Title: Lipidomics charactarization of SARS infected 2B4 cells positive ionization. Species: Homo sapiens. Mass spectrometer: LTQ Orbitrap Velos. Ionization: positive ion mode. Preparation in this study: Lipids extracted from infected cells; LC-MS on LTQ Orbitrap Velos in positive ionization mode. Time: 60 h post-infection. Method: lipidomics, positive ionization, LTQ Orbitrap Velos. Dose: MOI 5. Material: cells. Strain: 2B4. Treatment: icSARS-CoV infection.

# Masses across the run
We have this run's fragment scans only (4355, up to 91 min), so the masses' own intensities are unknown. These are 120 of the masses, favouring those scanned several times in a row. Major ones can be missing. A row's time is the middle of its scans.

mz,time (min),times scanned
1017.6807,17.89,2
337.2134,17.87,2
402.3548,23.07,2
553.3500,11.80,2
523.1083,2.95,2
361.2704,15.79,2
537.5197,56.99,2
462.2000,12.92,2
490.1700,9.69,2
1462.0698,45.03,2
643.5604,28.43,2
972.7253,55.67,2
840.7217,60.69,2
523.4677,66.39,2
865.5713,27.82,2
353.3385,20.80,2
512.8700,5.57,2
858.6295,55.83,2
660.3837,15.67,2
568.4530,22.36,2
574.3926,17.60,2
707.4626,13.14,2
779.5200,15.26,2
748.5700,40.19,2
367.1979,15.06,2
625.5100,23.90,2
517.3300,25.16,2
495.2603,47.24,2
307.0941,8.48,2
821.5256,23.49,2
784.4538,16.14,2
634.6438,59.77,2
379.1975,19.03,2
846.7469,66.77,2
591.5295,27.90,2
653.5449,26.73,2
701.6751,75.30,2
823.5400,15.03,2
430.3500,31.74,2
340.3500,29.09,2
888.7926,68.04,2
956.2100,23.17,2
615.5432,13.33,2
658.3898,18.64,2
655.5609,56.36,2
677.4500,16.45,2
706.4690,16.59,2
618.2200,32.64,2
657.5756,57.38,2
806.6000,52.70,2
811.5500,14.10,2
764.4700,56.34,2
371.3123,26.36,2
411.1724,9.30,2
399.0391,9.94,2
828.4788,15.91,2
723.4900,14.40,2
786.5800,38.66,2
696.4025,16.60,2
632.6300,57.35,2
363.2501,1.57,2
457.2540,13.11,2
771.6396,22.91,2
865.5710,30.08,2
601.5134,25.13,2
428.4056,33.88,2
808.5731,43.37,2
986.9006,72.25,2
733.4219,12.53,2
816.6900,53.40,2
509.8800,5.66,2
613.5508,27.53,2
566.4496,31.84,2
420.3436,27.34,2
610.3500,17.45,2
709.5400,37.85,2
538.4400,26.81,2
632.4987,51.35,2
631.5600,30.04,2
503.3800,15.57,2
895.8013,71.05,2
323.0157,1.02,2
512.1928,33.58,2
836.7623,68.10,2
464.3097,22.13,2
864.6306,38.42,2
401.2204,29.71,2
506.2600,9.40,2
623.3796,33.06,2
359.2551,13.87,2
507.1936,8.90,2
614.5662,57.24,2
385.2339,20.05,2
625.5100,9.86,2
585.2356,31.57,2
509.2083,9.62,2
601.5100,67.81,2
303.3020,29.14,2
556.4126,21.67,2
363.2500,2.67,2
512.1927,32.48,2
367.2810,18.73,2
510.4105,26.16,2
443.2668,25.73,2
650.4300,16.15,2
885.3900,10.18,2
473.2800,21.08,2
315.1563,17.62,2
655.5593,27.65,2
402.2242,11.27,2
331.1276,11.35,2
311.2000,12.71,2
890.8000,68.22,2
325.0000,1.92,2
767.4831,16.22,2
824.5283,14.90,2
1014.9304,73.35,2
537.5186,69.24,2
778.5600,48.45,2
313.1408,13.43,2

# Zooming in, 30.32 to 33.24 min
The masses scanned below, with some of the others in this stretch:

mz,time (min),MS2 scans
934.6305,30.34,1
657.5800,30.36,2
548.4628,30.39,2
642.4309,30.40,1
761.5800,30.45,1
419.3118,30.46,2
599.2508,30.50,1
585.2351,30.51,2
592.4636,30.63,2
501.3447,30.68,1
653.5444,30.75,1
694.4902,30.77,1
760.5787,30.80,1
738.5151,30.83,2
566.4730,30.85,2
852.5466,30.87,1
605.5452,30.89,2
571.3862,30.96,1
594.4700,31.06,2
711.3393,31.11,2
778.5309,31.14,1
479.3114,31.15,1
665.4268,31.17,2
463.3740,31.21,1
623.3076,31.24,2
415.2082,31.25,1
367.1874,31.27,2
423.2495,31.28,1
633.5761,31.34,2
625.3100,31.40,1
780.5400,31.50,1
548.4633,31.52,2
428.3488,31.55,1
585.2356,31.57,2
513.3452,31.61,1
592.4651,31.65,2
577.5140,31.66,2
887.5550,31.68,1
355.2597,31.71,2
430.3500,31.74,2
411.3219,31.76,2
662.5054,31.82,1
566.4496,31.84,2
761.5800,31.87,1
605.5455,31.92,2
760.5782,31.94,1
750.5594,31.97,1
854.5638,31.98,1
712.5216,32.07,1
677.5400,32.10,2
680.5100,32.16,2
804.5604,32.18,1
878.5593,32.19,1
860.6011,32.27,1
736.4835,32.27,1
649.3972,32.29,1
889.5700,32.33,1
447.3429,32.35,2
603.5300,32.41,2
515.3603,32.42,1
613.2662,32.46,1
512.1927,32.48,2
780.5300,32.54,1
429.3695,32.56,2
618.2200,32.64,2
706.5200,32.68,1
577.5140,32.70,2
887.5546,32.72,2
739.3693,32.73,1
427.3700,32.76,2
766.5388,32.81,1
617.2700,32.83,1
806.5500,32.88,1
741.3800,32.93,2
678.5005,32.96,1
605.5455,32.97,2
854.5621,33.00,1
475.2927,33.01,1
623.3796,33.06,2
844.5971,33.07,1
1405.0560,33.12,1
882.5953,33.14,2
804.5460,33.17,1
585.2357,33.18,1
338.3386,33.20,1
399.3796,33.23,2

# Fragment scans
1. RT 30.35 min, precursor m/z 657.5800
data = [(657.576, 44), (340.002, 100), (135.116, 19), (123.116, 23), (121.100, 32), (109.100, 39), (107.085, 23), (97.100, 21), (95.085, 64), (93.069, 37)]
The ion is C43H77O4+. Confidence 0.93. Class: Glycerolipids.
Annotated peaks: 657.576 C43H77O4+ (precursor); 135.116 C10H15+; 123.116 C9H15+; 121.100 C9H13+; 109.100 C8H13+; 107.085 C8H11+; 97.100 C7H13+; 95.085 C7H11+; 93.069 C7H9+

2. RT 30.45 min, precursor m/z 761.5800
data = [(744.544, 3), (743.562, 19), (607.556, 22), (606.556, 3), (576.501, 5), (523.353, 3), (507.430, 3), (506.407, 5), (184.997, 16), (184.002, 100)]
Ion formula probably C42H83NO8P+. What was isolated is the M+1 isotope of that ion.

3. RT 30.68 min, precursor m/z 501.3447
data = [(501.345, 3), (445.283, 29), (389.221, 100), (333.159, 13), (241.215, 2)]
Likely formula C31H49O3P ([M+H]+, ion C31H50O3P+). Confidence 0.97. Class: Benzene and substituted derivatives.
Annotated peaks: 501.345 C31H50O3P+ (precursor); 445.283 C27H42O3P+; 389.221 C23H34O3P+; 333.159 C19H26O3P+

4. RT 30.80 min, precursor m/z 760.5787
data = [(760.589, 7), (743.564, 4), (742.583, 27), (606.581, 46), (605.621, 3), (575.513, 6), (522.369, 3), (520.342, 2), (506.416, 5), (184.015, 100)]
[M]+ of PC 34:1, C42H83NO8P. A better scan would help confirm this. Confidence 0.93.
Annotated peaks: 506.416 C31H56NO4+; 184.015 C7H7NO3P+

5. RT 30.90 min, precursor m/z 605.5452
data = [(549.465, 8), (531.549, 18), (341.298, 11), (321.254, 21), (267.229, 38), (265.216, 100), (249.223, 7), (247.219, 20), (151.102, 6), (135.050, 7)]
The ion is C39H73O4+. A better scan would help confirm this.

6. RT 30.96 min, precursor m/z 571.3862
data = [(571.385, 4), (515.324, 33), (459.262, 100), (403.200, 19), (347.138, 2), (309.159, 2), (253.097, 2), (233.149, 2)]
Neutral losses: C4H8 to 515.324. Tentative formulas, best first: C35H56O4P+, score 0.38. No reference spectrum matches.

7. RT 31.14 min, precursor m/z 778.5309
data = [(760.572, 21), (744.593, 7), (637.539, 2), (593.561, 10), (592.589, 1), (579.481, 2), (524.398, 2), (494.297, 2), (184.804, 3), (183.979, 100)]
A weak lead: PC 36:6, C44H76NO8P, [M+H]+. A better scan would help confirm this. Confidence 0.68.
Annotated peaks: 593.561 C42H73O+

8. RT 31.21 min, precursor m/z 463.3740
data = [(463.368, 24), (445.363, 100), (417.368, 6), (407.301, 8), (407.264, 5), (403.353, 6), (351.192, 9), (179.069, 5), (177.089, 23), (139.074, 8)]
Likely formula C29H50O4 ([M+H]+, ion C29H51O4+). Confidence 0.86.
Annotated peaks: 445.363 C29H49O3+; 417.368 C28H49O2+; 403.353 C27H47O2+; 179.069 C10H11O3+; 177.089 C11H13O2+; 139.074 C8H11O2+
Chance of each structure for C29H50O4 [M+H]+: 0.12 CC1=C(C)C(=O)C2(CCC(C)(O)CCCC(C)CCCC(C)CCCC(C)C)OC2(C)C1=O; 0.11 Alpha-Tocospiro A, CC(=O)C1(O)C(C)=C(C)C(=O)C12CCC(C)(CCCC(C)CCCC(C)CCCC(C)C)O2; 0.11 CC1=C(CCC(C)(O)CCCC(C)CCCC(C)CCCC(C)C)C(=O)C2(C)OC2(C)C1=O; 0.05 CC(=O)C12OC(C)(CCCC(C)CCCC(C)CCCC(C)C)CCC1(O)C(=O)C(C)=C2C; 0.03 CC1=C2CCC(C)(CCCC(C)CCCC(C)CCCC(C)C)OC23OC3(C)C(C)(O)C1=O; 0.58 none of these

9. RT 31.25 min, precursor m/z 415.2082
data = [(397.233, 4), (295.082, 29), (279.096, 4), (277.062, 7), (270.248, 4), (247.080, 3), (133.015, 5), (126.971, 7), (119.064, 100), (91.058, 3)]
Ion formula probably C24H31O6+. A better scan would help confirm this. Some main peaks are unassigned, so the spectrum may be mixed.

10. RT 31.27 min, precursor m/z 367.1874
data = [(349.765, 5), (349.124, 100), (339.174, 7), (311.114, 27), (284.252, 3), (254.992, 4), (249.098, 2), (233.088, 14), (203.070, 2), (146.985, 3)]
The ion is C23H27O4+. A better scan would help confirm this. Some main peaks are unassigned, so the spectrum may be mixed.

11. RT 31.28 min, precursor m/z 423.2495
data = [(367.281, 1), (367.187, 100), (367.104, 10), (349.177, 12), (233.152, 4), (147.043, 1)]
Neutral losses: C4H8 to 367.187. Tentative formulas, best first: C27H35O4+, score 0.75. Under C27H35O4+: peaks explained: 367.187 C23H27O4+, 349.177 C23H25O3+. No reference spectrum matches.

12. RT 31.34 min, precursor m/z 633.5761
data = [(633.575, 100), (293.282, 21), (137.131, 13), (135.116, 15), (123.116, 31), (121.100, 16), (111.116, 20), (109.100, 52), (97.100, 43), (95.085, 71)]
Ion formula probably C41H77O4+. Confidence 0.81.
Annotated peaks: 633.575 C41H77O4+ (precursor); 293.282 C20H37O+; 137.131 C10H17+; 135.116 C10H15+; 123.116 C9H15+; 121.100 C9H13+; 111.116 C8H15+; 109.100 C8H13+; 97.100 C7H13+; 95.085 C7H11+

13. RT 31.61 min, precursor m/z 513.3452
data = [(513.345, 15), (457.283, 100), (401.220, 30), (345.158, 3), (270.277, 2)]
Ion formula probably C32H50O3P+. Confidence 0.72.
Annotated peaks: 513.345 C32H50O3P+ (precursor); 457.283 C28H42O3P+; 401.220 C24H34O3P+
Chance of each structure for C32H49O3P [M+H]+: 0.12 CC(C)COp1oc2c(C(C)(C)C)cc(C(C)(C)C)cc2c2cc(C(C)(C)C)cc(C(C)(C)C)c2o1; 0.08 CCCCOp1oc2c(C(C)(C)C)cc(C(C)(C)C)cc2c2cc(C(C)(C)C)cc(C(C)(C)C)c2o1 (in silico); 0.04 CC(C)COp1oc2c(CC(C)C)cc(CC(C)C)cc2c2cc(CC(C)C)cc(CC(C)C)c2o1; 0.76 none of these

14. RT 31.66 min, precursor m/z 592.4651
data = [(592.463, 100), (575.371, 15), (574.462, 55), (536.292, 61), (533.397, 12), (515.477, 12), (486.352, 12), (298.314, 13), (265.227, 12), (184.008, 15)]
The ion is C32H67NO6P+. A better scan would help confirm this.

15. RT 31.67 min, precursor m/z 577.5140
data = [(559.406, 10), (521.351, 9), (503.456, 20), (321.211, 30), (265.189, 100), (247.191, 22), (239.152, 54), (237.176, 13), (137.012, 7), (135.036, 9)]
The ion is C37H69O4+. A better scan would help confirm this.

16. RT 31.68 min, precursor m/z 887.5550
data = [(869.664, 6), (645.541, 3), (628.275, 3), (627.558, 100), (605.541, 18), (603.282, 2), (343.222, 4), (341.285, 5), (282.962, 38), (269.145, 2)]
A weak lead: PI 38:4, C47H83O13P, [M+H]+. A better scan would help confirm this. Confidence 0.60.
Annotated peaks: 343.222 C15H36O6P+

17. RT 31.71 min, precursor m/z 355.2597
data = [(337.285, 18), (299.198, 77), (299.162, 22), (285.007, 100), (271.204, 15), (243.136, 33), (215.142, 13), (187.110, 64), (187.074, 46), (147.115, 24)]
Ion formula probably C24H35O2+. A better scan would help confirm this. Confidence 0.72.
Annotated peaks: 299.198 C20H27O2+; 271.204 C19H27O+; 243.136 C16H19O2+; 215.142 C15H19O+; 187.110 C13H15O+; 187.074 C12H11O2+; 147.115 C11H15+

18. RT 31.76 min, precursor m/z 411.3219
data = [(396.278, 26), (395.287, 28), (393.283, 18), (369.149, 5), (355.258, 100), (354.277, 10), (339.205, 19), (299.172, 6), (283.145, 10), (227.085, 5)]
Ion formula probably C28H43O2+. A better scan would help confirm this. Some main peaks are unassigned, so the spectrum may be mixed.

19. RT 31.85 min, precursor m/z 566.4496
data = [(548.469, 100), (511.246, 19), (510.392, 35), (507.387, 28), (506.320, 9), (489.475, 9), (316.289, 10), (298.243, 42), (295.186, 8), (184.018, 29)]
The ion is C30H65NO6P+. A better scan would help confirm this.

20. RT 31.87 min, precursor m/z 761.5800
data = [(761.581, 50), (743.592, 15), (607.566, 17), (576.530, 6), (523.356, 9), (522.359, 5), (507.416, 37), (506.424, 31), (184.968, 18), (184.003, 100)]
Ion formula probably C42H83NO8P+. What was isolated is the M+1 isotope of that ion.

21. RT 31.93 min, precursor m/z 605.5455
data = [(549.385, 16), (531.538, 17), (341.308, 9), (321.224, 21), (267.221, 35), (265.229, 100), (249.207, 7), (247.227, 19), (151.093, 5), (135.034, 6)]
The ion is C39H73O4+. A better scan would help confirm this.

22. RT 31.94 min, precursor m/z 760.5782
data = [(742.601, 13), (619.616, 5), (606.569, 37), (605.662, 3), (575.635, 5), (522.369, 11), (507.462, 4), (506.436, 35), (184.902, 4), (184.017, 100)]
Ion formula probably C42H83NO8P+. A better scan would help confirm this.

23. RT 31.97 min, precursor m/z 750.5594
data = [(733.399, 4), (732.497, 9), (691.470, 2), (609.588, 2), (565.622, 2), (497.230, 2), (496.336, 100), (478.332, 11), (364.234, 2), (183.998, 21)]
A weak lead: PC 32:0;O, C40H80NO9P, [M+H]+. A better scan would help confirm this. Confidence 0.54.
Annotated peaks: 496.336 C24H51NO7P+

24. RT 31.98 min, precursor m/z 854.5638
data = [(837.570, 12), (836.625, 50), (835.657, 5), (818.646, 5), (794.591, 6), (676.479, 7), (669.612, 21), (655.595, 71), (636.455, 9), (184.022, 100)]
Ion formula probably C50H81NO8P+. A better scan would help confirm this.

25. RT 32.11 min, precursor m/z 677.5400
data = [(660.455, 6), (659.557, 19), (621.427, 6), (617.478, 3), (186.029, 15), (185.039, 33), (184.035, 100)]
Ion formula probably C43H74NaO4+. This ion alone may not settle the call. Some main peaks are unassigned, so the spectrum may be mixed.

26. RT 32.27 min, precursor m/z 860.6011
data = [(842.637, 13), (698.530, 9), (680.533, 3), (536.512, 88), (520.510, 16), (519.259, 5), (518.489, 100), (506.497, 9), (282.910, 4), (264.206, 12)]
Likely formula C46H85NO13 ([M+H]+, ion C46H86NO13+). A better scan would help confirm this. Confidence 0.73.
Annotated peaks: 698.530 C43H72NO6+; 518.489 C34H64NO2+; 264.206 C17H28O2+•

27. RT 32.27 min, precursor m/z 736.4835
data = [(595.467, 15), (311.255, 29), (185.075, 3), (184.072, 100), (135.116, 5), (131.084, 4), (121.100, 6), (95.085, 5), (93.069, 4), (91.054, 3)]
The ion is C41H71NO8P+. Confidence 1.00.
Annotated peaks: 595.467 C39H63O4+; 311.255 C19H35O3+; 184.072 C5H15NO4P+; 135.116 C10H15+; 131.084 C10H11+; 121.100 C9H13+; 95.085 C7H11+

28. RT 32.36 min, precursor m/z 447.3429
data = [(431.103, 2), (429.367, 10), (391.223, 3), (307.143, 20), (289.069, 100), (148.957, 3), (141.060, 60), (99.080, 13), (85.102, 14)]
Likely formula C28H46O4 ([M+H]+, ion C28H47O4+). Some main peaks are unassigned, so the spectrum may be mixed.

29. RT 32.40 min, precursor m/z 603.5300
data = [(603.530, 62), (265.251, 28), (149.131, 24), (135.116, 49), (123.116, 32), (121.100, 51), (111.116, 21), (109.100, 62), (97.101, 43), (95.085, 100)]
Likely formula C39H72O5 ([M+H-H2O]+, ion C39H71O4+). Confidence 0.90. Class: Glycerolipids.
Annotated peaks: 603.530 C39H71O4+ (precursor); 265.251 C18H33O+; 149.131 C11H17+; 135.116 C10H15+; 123.116 C9H15+; 121.100 C9H13+; 111.116 C8H15+; 109.100 C8H13+; 97.101 C7H13+; 95.085 C7H11+

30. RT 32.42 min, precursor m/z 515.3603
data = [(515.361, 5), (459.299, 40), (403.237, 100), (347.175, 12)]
Tentatively Irgafos 38, CCOP(Oc1c(C)cc(C(C)(C)C)cc1C(C)(C)C)Oc1c(C)cc(C(C)(C)C)cc1C(C)(C)C or a related isomer (C32H51O3P, [M+H]+). Confidence 0.52.
Annotated peaks: 515.361 C32H52O3P+ (precursor); 459.299 C28H44O3P+; 403.237 C24H36O3P+; 347.175 C20H28O3P+
Chance of each structure for C32H51O3P [M+H]+: 0.21 Irgafos 38, CCOP(Oc1c(C)cc(C(C)(C)C)cc1C(C)(C)C)Oc1c(C)cc(C(C)(C)C)cc1C(C)(C)C; 0.07 CCCCOP(Oc1ccc(C(C)(C)C)cc1C(C)(C)C)Oc1ccc(C(C)(C)C)cc1C(C)(C)C (in silico); 0.07 tert-butyl bis(2,4-ditert-butylphenyl) phosphite, CC(C)(C)OP(Oc1ccc(C(C)(C)C)cc1C(C)(C)C)Oc1ccc(C(C)(C)C)cc1C(C)(C)C; 0.65 none of these

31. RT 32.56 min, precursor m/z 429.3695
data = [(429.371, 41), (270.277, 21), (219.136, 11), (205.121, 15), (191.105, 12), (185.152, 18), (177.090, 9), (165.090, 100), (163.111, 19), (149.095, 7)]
The ion is C29H49O2+. Confidence 0.99. Class: Prenol lipids.
Annotated peaks: 429.371 C29H49O2+ (precursor); 219.136 C14H19O2+; 205.121 C13H17O2+; 191.105 C12H15O2+; 185.152 C11H21O2+; 177.090 C11H13O2+; 165.090 C10H13O2+; 163.111 C11H15O+; 149.095 C10H13O+

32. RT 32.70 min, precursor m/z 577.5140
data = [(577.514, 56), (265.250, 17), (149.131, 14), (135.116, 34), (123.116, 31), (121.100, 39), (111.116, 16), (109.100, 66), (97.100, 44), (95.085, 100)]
The ion is C37H69O4+. Confidence 1.00. Class: Glycerolipids.
Annotated peaks: 577.514 C37H69O4+ (precursor); 265.250 C18H33O+; 149.131 C11H17+; 135.116 C10H15+; 123.116 C9H15+; 121.100 C9H13+; 111.116 C8H15+; 109.100 C8H13+; 97.100 C7H13+; 95.085 C7H11+

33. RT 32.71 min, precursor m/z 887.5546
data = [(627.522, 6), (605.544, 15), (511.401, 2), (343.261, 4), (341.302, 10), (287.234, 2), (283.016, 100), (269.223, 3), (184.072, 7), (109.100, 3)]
Likely formula C45H85O13P ([M+Na]+, ion C45H85NaO13P+). Confidence 0.97. Class: Glycerophospholipids.
Annotated peaks: 341.302 C21H41O3+; 283.016 C6H13NaO9P+

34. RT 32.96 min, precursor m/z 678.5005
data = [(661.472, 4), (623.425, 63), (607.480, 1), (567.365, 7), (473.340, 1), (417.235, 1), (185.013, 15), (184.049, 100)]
The ion is C36H73NO8P+. Confidence 0.98.
Annotated peaks: 184.049 C12H8O2+•

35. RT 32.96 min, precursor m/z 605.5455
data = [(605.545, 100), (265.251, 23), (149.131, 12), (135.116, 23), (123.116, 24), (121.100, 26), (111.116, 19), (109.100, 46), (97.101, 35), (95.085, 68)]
Likely formula C39H74O5 ([M+H-H2O]+, ion C39H73O4+). Confidence 0.95. Class: Glycerolipids.
Annotated peaks: 605.545 C39H73O4+ (precursor); 265.251 C18H33O+; 149.131 C11H17+; 135.116 C10H15+; 123.116 C9H15+; 121.100 C9H13+; 111.116 C8H15+; 109.100 C8H13+; 97.101 C7H13+; 95.085 C7H11+

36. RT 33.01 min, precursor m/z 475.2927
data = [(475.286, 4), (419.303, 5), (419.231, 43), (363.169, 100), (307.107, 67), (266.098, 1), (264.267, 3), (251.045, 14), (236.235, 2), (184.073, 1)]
Likely formula C28H43O4P ([M+H]+, ion C28H44O4P+). Confidence 0.99. Class: Organic phosphoric acids and derivatives.
Annotated peaks: 419.231 C24H36O4P+; 363.169 C20H28O4P+; 307.107 C16H20O4P+; 251.045 C12H12O4P+
Chance of each structure for C28H43O4P [M+H]+: 0.36 bis(2,4-ditert-butylphenyl) hydrogen phosphate, CC(C)(C)c1ccc(OP(=O)(O)Oc2ccc(C(C)(C)C)cc2C(C)(C)C)c(C(C)(C)C)c1; 0.64 none of these

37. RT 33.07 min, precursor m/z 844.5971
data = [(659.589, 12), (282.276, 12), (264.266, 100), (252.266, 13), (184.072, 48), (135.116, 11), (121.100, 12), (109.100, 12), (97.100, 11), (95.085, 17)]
Small ions: 135.116 C10H15+, 121.100 C9H13+, 109.100 C8H13+, 97.100 C7H13+, 95.085 C7H11+. No formula scored well. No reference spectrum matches.

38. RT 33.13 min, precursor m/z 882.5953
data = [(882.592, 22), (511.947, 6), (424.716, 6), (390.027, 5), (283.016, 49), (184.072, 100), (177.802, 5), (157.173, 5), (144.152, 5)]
Fragments are those of a phosphatidylcholine. Mass fits PC 44:10, C52H84NO8P, as [M+H]+.
Annotated peaks: 882.592 C52H85NO8P+ (precursor); 184.072 C5H15NO4P+

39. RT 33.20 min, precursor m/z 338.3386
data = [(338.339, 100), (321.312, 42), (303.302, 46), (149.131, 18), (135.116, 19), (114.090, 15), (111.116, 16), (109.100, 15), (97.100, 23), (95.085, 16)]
Likely formula C22H43NO ([M+H]+, ion C22H44NO+). Confidence 0.97. Class: Fatty Acyls.
Annotated peaks: 338.339 C22H44NO+ (precursor); 321.312 C22H41O+; 303.302 C22H39+; 149.131 C11H17+; 135.116 C10H15+; 114.090 C6H12NO+; 111.116 C8H15+; 109.100 C8H13+; 97.100 C7H13+; 95.085 C7H11+

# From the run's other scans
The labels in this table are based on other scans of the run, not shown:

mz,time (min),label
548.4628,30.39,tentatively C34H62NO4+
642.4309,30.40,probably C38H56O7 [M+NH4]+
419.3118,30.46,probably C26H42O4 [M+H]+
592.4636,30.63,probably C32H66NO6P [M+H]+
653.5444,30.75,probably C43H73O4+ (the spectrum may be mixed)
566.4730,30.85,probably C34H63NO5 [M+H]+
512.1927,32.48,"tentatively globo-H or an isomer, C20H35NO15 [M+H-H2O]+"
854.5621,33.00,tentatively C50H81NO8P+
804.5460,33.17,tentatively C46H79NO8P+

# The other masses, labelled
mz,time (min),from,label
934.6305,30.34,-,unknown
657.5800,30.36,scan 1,C43H77O4+
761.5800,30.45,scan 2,perhaps an isotope peak of C42H83NO8P+
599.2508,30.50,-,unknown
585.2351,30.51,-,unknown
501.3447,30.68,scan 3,probably C31H49O3P [M+H]+
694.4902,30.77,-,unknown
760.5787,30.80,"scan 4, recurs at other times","likely PC 34:1, C42H83NO8P [M]+ (perhaps background, or a peak's tail)"
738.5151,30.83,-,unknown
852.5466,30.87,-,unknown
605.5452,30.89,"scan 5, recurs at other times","probably C39H73O4+ (perhaps background, or a peak's tail)"
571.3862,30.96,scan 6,unknown
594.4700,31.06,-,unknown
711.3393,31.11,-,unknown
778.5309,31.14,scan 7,"tentatively PC 36:6, C44H76NO8P [M+H]+"
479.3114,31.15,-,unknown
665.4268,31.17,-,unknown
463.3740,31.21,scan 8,probably C29H50O4 [M+H]+
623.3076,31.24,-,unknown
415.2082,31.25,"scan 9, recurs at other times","tentatively C24H31O6+ (the spectrum may be mixed) (perhaps background, or a peak's tail)"
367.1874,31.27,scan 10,probably C23H27O4+ (the spectrum may be mixed)
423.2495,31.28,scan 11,unknown
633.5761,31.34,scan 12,tentatively C41H77O4+
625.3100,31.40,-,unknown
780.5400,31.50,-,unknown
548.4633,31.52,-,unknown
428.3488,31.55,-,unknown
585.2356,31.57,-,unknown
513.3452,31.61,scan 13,tentatively C32H50O3P+
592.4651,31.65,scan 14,probably C32H67NO6P+
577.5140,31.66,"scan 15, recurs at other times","probably C37H69O4+ (perhaps background, or a peak's tail)"
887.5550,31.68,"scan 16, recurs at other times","tentatively PI 38:4, C47H83O13P [M+H]+ (perhaps background, or a peak's tail)"
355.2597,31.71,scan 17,tentatively C24H35O2+
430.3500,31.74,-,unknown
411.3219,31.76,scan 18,tentatively C28H43O2+ (the spectrum may be mixed)
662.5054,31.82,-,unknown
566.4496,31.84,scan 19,probably C30H65NO6P+
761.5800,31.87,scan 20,perhaps an isotope peak of C42H83NO8P+
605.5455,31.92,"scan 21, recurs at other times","probably C39H73O4+ (perhaps background, or a peak's tail)"
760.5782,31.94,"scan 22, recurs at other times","tentatively C42H83NO8P+ (perhaps background, or a peak's tail)"
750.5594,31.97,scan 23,"tentatively PC 32:0;O, C40H80NO9P [M+H]+"
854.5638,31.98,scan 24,tentatively C50H81NO8P+
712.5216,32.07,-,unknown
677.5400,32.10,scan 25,tentatively C43H74NaO4+ (the spectrum may be mixed)
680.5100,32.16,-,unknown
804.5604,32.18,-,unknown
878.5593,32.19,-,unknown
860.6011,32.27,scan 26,probably C46H85NO13 [M+H]+
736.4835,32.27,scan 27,C41H71NO8P+
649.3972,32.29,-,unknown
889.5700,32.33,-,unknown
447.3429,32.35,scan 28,probably C28H46O4 [M+H]+ (the spectrum may be mixed)
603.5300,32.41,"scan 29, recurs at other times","probably C39H72O5 [M+H-H2O]+ (perhaps background, or a peak's tail)"
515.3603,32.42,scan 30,"tentatively Irgafos 38 or an isomer, C32H51O3P [M+H]+, usually a lab contaminant"
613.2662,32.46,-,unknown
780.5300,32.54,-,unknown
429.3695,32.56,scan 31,C29H49O2+
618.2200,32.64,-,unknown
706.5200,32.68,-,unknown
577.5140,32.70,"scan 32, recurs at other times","C37H69O4+ (perhaps background, or a peak's tail)"
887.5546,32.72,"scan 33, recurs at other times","probably C45H85O13P [M+Na]+ (perhaps background, or a peak's tail)"
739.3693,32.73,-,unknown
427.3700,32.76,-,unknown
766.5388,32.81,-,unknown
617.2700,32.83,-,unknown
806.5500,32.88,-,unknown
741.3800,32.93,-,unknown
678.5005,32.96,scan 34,C36H73NO8P+
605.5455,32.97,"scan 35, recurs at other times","probably C39H74O5 [M+H-H2O]+ (perhaps background, or a peak's tail)"
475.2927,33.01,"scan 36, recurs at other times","probably C28H43O4P [M+H]+ (perhaps background, or a peak's tail)"
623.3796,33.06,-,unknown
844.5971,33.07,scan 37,unknown
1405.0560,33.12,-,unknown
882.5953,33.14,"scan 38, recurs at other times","PC 44:10, C52H84NO8P [M+H]+ (perhaps background, or a peak's tail)"
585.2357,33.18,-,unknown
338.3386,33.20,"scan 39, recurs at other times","probably C22H43NO [M+H]+ (perhaps background, or a peak's tail)"
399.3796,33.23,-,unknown